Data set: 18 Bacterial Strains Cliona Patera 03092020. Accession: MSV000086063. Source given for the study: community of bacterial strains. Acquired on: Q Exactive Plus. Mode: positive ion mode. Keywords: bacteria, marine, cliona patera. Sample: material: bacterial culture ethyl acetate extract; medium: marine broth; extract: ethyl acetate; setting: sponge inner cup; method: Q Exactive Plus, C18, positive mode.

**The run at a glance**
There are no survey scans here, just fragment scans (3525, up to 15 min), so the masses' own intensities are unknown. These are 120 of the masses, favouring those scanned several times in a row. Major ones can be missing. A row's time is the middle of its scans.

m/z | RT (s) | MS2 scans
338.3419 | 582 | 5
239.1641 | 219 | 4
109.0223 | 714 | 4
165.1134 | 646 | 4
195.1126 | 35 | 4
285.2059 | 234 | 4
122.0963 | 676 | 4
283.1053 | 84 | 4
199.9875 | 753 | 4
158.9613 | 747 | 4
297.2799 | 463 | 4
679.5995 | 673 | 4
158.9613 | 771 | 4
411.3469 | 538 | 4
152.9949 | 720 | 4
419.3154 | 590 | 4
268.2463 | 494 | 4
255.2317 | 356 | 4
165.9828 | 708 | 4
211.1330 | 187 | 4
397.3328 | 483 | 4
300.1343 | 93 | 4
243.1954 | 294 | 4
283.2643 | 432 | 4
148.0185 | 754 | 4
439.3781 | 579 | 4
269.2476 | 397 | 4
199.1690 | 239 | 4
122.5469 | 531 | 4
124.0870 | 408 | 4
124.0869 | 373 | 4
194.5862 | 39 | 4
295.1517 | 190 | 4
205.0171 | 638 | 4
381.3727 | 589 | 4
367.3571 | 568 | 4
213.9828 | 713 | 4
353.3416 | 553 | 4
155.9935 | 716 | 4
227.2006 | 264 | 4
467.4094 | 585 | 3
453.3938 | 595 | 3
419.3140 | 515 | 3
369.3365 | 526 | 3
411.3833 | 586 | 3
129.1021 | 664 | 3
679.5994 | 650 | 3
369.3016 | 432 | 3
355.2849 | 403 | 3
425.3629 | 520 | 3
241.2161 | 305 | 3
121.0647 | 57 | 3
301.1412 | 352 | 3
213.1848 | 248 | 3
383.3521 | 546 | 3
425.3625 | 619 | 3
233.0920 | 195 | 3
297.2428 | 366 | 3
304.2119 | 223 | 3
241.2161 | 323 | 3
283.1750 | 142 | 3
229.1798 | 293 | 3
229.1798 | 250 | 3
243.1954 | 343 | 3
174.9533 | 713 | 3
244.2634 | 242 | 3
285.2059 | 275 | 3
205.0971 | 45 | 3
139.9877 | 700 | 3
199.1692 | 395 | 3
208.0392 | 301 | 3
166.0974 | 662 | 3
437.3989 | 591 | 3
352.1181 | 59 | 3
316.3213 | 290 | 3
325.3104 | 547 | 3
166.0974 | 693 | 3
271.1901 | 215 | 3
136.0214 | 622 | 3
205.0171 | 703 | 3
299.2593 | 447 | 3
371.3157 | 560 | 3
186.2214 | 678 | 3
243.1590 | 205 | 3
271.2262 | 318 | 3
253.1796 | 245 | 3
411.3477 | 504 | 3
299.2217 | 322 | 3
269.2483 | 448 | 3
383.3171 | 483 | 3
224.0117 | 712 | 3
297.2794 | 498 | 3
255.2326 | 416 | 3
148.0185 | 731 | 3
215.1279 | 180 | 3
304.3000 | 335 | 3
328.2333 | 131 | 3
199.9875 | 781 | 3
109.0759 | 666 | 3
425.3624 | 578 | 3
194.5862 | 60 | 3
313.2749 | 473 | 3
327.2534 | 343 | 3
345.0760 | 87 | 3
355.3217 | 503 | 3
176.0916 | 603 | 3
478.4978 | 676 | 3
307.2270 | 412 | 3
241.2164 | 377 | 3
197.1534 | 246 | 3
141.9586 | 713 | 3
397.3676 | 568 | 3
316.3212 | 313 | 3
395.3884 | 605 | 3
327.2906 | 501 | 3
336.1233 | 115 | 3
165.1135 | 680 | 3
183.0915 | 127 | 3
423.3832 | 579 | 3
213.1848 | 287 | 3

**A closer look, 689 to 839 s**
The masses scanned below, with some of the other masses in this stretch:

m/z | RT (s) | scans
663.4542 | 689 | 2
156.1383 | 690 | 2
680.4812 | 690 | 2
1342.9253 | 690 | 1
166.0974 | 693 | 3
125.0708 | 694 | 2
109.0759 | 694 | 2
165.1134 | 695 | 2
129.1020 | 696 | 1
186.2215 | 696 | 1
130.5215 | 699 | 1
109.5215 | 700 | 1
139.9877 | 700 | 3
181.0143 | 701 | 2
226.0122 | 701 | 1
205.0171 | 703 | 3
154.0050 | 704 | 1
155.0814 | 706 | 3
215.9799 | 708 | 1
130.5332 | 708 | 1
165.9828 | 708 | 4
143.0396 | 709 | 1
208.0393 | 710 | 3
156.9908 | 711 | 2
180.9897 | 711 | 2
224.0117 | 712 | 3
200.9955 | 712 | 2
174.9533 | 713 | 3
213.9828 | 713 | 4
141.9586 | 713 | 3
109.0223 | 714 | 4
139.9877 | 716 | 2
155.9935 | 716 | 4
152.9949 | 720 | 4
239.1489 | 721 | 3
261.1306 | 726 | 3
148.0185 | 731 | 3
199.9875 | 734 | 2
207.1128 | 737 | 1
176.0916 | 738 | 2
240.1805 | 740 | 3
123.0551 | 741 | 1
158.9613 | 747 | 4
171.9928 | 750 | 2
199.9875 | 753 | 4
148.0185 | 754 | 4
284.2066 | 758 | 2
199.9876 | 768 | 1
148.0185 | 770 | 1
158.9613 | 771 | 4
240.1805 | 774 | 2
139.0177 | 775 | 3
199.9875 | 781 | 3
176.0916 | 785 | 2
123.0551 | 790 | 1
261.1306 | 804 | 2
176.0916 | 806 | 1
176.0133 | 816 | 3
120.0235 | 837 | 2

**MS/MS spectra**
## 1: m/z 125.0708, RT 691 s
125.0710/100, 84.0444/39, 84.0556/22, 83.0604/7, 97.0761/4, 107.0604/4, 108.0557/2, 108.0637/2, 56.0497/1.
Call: Ion formula C6H9N2O+; adduct and structure open. Confidence 1.00. Likely class: Diazines.
Peak assignments:
  125.0710 C6H9N2O+ precursor
  107.0604 C6H7N2+ loss of H2O
  97.0761 C5H9N2+ loss of CO
  84.0444 C4H6NO+ loss of C2H3N
  83.0604 C4H7N2+ loss of C2H2O

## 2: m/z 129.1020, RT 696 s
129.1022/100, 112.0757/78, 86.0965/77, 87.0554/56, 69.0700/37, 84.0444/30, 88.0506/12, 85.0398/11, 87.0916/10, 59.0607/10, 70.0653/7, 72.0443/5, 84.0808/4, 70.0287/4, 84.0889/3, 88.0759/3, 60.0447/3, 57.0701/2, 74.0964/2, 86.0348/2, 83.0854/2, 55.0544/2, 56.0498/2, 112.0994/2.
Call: Likely formula C6H12N2O ([M+H]+, ion C6H13N2O+). Confidence 0.88.
Structure candidates for C6H12N2O [M+H]+, most likely first:
  pent-1-enylurea, CCCC=CNC(N)=O (15%)
  piperidine-1-carboxamide, NC(=O)N1CCCCC1 (9%)
  2-imino-4-methylpentanamide, CC(C)CC(=N)C(N)=O (4%)
  not listed (72%)
Peak assignments:
  129.1022 C6H13N2O+ precursor
  112.0757 C6H10NO+ loss of NH3
  87.0916 C4H11N2+ loss of C2H2O
  87.0554 C3H7N2O+ loss of C3H6
  86.0965 C5H12N+ loss of HNCO
  85.0398 C3H5N2O+ loss of C3H8
  84.0808 C5H10N+ loss of CH3NO
  84.0444 C4H6NO+ loss of C2H7N
  72.0443 C3H6NO+ loss of C3H7N
  70.0653 C4H8N+ loss of C2H5NO
  70.0287 C3H4NO+ loss of C3H9N
  69.0700 C5H9+ loss of CH4N2O
  59.0607 C2H7N2+ loss of C4H6O

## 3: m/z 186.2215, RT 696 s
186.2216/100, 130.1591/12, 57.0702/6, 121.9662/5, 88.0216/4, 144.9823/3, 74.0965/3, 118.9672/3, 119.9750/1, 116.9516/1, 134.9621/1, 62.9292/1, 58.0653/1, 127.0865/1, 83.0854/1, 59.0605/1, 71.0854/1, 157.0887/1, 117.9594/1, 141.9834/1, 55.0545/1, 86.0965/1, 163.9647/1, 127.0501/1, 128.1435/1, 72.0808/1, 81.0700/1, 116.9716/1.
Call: Ion formula C12H28N+; adduct and structure open. Confidence 0.94.
Peak assignments:
  186.2216 C12H28N+ precursor
  130.1591 C8H20N+ loss of C4H8
  128.1435 C8H18N+ loss of C4H10
  86.0965 C5H12N+
  83.0854 C6H11+
  74.0965 C4H12N+
  72.0808 C4H10N+
  71.0854 C5H11+
  58.0653 C3H8N+
  57.0702 C4H9+
  55.0545 C4H7+

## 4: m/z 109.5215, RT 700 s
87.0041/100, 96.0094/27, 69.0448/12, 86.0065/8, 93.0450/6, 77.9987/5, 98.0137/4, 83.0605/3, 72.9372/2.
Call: Formula: undetermined. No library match.

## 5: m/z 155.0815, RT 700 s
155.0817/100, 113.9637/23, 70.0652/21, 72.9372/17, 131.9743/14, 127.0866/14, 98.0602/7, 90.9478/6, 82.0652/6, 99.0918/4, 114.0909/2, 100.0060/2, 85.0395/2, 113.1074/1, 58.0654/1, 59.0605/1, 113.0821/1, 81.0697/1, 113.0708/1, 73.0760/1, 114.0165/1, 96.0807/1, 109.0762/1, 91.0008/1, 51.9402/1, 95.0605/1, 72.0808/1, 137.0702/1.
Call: Ion formula C7H11N2O2+; adduct and structure open.

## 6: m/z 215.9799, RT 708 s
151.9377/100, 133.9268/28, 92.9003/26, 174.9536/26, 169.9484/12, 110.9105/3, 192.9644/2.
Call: Reads as inorganic or metal-containing ion. Confidence 0.80.

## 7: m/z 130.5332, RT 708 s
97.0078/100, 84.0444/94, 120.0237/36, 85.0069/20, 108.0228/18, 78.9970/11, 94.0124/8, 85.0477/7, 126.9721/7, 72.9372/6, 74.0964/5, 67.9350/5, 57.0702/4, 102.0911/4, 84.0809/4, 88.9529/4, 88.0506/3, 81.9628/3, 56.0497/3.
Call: Formula: undetermined. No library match.

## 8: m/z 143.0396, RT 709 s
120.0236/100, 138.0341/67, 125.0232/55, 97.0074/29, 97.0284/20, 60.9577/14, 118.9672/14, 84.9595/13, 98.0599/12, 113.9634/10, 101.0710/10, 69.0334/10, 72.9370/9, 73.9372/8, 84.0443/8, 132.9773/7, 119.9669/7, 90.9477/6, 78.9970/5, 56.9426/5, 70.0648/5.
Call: By mass alone: 84.0443 C4H6NO+, 70.0648 C4H8N+. Formula: undetermined. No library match.

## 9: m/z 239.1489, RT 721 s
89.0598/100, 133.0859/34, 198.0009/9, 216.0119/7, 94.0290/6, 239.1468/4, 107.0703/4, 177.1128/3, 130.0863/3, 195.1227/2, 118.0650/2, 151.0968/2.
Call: [M+H]+ of C10H22O6; probably pentaethylene glycol, OCCOCCOCCOCCOCCO or a near isomer. Confidence 0.81.
Structure candidates for C10H22O6 [M+H]+, most likely first:
  pentaethylene glycol, OCCOCCOCCOCCOCCO (42%)
  not listed (58%)
Peak assignments:
  239.1468 C10H23O6+ precursor
  133.0859 C6H13O3+
  89.0598 C4H9O2+

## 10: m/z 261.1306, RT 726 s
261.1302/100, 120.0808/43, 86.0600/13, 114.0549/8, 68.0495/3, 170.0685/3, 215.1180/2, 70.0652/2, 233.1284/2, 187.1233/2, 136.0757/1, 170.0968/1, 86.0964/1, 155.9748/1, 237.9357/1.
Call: By mass alone: 120.0808 C8H10N+, 114.0549 C5H8NO2+, 86.0600 C4H8NO+, 68.0495 C4H6N+. Possible markers: 120.0808 (phenylalanine immonium). Formula: undetermined. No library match.

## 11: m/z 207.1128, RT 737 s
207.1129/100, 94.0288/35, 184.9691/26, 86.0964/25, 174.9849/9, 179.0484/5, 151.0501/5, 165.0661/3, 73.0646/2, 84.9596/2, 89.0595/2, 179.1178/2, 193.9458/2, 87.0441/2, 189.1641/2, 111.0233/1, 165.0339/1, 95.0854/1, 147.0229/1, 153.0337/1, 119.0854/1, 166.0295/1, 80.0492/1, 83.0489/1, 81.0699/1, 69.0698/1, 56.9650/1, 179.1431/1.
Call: Likely formula C11H14N2O2 ([M+H]+, ion C11H15N2O2+). Confidence 0.93.
Structure candidates for C11H14N2O2 [M+H]+, most likely first:
  CC(C)CC1NC(=O)c2cccn2C1=O (35%)
  CCC(C)C1NC(=O)c2cccn2C1=O (in silico) (4%)
  not listed (61%)
Peak assignments:
  207.1129 C11H15N2O2+ precursor
  179.1178 C10H15N2O+ loss of CO
  165.0661 C8H9N2O2+ loss of C3H6
  151.0501 C7H7N2O2+ loss of C4H8
  94.0288 C5H4NO+
  87.0441 C4H7O2+
  86.0964 C5H12N+
  73.0646 C4H9O+

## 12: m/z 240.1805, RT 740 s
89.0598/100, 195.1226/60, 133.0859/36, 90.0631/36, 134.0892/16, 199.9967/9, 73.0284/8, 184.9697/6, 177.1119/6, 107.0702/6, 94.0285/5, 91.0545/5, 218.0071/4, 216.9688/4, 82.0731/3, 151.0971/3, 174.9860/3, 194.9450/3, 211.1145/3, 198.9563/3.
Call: Likely formula C10H22O5 ([M+NH4]+, ion C10H26NO5+). Confidence 0.96.
Structure candidates for C10H22O5 [M+NH4]+, most likely first:
  3,6,9,12-Tetraoxatetradecan-1-ol, CCOCCOCCOCCOCCO (54%)
  not listed (46%)
Peak assignments:
  195.1226 C8H19O5+ loss of C2H7N
  177.1119 C8H17O4+
  107.0702 C4H11O3+
  91.0545 C7H7+
  89.0598 C4H9O2+
  73.0284 C3H5O2+

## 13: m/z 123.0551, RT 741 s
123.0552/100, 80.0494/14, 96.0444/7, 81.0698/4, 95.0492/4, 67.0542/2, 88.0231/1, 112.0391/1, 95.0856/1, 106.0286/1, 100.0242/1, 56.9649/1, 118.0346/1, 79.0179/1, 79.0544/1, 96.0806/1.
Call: Likely Nicotinamide, NC(=O)c1cccnc1 (C6H6N2O, [M+H]+). Confidence 0.82. Likely class: Pyridines and derivatives.
Structure candidates for C6H6N2O [M+H]+, most likely first:
  Nicotinamide, NC(=O)c1cccnc1 (82%)
  not listed (18%)
Peak assignments:
  123.0552 C6H7N2O+ precursor
  106.0286 C6H4NO+ loss of NH3
  96.0444 C5H6NO+ loss of HCN
  80.0494 C5H6N+ loss of HNCO
  67.0542 C5H7+ loss of CN2O

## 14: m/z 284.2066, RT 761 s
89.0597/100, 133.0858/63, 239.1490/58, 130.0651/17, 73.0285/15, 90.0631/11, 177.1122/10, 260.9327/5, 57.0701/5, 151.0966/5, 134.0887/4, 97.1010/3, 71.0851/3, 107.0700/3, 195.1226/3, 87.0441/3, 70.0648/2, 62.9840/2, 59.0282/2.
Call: Likely formula C12H26O6 ([M+NH4]+, ion C12H30NO6+). Confidence 0.91. Likely class: Organooxygen compounds.
Structure candidates for C12H26O6 [M+NH4]+, most likely first:
  3,6,9,12,15-Pentaoxaheptadecan-1-ol, CCOCCOCCOCCOCCOCCO (39%)
  not listed (61%)
Peak assignments:
  239.1490 C10H23O6+ loss of C2H7N
  151.0966 C6H15O4+
  133.0858 C6H13O3+
  89.0597 C4H9O2+
  73.0285 C3H5O2+
  57.0701 C4H9+

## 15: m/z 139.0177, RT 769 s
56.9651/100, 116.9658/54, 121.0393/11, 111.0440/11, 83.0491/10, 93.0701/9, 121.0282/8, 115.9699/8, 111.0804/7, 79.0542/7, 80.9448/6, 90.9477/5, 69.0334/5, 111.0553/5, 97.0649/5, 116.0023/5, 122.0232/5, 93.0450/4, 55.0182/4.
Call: Formula: undetermined. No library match.

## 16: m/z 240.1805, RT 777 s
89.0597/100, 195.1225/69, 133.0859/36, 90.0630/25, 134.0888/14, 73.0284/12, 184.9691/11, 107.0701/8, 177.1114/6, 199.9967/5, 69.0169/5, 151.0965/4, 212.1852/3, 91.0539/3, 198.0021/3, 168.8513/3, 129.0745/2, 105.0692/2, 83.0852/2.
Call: Likely formula C10H22O5 ([M+NH4]+, ion C10H26NO5+). Confidence 0.97.
Structure candidates for C10H22O5 [M+NH4]+, most likely first:
  3,6,9,12-Tetraoxatetradecan-1-ol, CCOCCOCCOCCOCCO (54%)
  not listed (46%)
Peak assignments:
  195.1225 C8H19O5+ loss of C2H7N
  177.1114 C8H17O4+
  107.0701 C4H11O3+
  89.0597 C4H9O2+
  73.0284 C3H5O2+

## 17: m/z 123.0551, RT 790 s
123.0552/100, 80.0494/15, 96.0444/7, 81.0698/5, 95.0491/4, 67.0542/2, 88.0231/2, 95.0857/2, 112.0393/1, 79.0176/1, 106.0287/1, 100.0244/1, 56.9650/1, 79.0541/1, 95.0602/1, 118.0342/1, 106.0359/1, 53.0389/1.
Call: Likely Nicotinamide, NC(=O)c1cccnc1 (C6H6N2O, [M+H]+). Confidence 0.81.
Structure candidates for C6H6N2O [M+H]+, most likely first:
  Nicotinamide, NC(=O)c1cccnc1 (81%)
  not listed (19%)
Peak assignments:
  123.0552 C6H7N2O+ precursor
  106.0287 C6H4NO+ loss of NH3
  96.0444 C5H6NO+ loss of HCN
  95.0602 C5H7N2+ loss of CO
  80.0494 C5H6N+ loss of HNCO
  79.0176 C5H3O+ loss of CH4N2
  67.0542 C5H7+ loss of CN2O

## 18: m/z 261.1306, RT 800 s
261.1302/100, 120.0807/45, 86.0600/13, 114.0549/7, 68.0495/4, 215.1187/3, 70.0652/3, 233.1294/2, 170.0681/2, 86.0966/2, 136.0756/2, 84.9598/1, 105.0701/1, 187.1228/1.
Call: By mass alone: 120.0807 C8H10N+, 114.0549 C5H8NO2+, 86.0600 C4H8NO+, 70.0652 C4H8N+, 68.0495 C4H6N+. Possible markers: 120.0807 (phenylalanine immonium). Formula: undetermined. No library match.

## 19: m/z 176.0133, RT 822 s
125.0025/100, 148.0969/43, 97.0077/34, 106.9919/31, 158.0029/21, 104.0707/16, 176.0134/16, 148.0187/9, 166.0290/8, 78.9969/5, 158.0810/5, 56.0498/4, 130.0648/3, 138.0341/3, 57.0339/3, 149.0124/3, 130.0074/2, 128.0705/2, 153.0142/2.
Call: Mass differences fit H2O to 158.0029. Formula: undetermined. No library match.

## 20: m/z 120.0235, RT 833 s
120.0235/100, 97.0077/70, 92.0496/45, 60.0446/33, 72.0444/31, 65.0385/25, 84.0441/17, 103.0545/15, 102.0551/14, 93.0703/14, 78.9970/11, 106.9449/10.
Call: By mass alone: 60.0446 C2H6NO+. Formula: undetermined. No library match.

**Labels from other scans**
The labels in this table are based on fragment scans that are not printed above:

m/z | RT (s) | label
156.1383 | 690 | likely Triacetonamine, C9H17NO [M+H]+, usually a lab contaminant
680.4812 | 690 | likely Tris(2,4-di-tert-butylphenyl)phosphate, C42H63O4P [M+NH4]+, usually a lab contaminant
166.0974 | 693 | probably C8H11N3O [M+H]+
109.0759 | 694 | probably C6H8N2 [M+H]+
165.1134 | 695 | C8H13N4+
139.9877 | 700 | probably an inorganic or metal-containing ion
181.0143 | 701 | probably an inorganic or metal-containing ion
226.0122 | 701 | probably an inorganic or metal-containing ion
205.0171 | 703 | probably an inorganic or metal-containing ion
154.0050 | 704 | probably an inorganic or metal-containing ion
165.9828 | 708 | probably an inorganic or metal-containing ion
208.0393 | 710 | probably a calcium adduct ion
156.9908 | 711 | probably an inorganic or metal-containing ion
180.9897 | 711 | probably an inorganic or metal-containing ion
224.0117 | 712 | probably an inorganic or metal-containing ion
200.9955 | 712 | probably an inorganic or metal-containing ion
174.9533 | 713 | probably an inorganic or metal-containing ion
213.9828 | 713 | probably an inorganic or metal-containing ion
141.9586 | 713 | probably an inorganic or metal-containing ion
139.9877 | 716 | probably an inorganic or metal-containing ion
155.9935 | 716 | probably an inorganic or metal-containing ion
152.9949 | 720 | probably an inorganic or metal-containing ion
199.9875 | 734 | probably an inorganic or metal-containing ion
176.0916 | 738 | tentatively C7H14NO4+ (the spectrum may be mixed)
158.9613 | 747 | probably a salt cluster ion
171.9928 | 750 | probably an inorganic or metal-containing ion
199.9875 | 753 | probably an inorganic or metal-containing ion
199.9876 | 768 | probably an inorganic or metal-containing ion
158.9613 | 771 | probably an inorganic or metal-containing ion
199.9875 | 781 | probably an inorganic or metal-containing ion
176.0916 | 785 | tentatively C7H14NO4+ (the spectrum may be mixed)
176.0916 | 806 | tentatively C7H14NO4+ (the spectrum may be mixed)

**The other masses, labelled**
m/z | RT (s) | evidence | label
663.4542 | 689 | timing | probably [M+H]+ of the molecule that gives 680.4812 (likely Tris(2,4-di-tert-butylphenyl)phosphate), usually a lab contaminant
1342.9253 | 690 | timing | probably [2M+NH4]+ of the molecule that gives 680.4812 (likely Tris(2,4-di-tert-butylphenyl)phosphate), usually a lab contaminant
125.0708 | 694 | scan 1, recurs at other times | C6H9N2O+ (perhaps background, or a peak's tail)
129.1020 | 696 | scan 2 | probably C6H12N2O [M+H]+
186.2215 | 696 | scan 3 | C12H28N+
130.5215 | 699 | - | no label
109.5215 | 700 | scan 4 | no label
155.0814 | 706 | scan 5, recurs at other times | probably C7H11N2O2+ (perhaps background, or a peak's tail)
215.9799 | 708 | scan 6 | probably an inorganic or metal-containing ion
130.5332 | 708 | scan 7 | no label
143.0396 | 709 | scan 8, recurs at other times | no label (perhaps background, or a peak's tail)
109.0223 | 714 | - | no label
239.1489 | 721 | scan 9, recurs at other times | likely pentaethylene glycol or an isomer, C10H22O6 [M+H]+, usually a lab contaminant (perhaps background, or a peak's tail)
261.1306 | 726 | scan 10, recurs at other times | no label (perhaps background, or a peak's tail)
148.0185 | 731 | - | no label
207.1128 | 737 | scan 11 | probably C11H14N2O2 [M+H]+
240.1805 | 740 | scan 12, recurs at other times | probably C10H22O5 [M+NH4]+ (perhaps background, or a peak's tail)
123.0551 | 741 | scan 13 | likely Nicotinamide, C6H6N2O [M+H]+
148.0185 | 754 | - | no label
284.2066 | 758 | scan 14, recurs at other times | probably C12H26O6 [M+NH4]+ (perhaps background, or a peak's tail)
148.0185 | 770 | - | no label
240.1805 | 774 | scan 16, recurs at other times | probably C10H22O5 [M+NH4]+ (perhaps background, or a peak's tail)
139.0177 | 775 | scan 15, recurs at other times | no label (perhaps background, or a peak's tail)
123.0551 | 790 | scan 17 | likely Nicotinamide, C6H6N2O [M+H]+
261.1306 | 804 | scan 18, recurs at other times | no label (perhaps background, or a peak's tail)
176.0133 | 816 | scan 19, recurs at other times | no label (perhaps background, or a peak's tail)
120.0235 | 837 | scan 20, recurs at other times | no label (perhaps background, or a peak's tail)

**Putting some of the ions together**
- At 690 s, 3 masses probably come from one molecule, likely Tris(2,4-di-tert-butylphenyl)phosphate (C42H63O4P), usually a lab contaminant: 680.4812 [M+NH4]+, 663.4542 [M+H]+ and 1342.9253 [2M+NH4]+.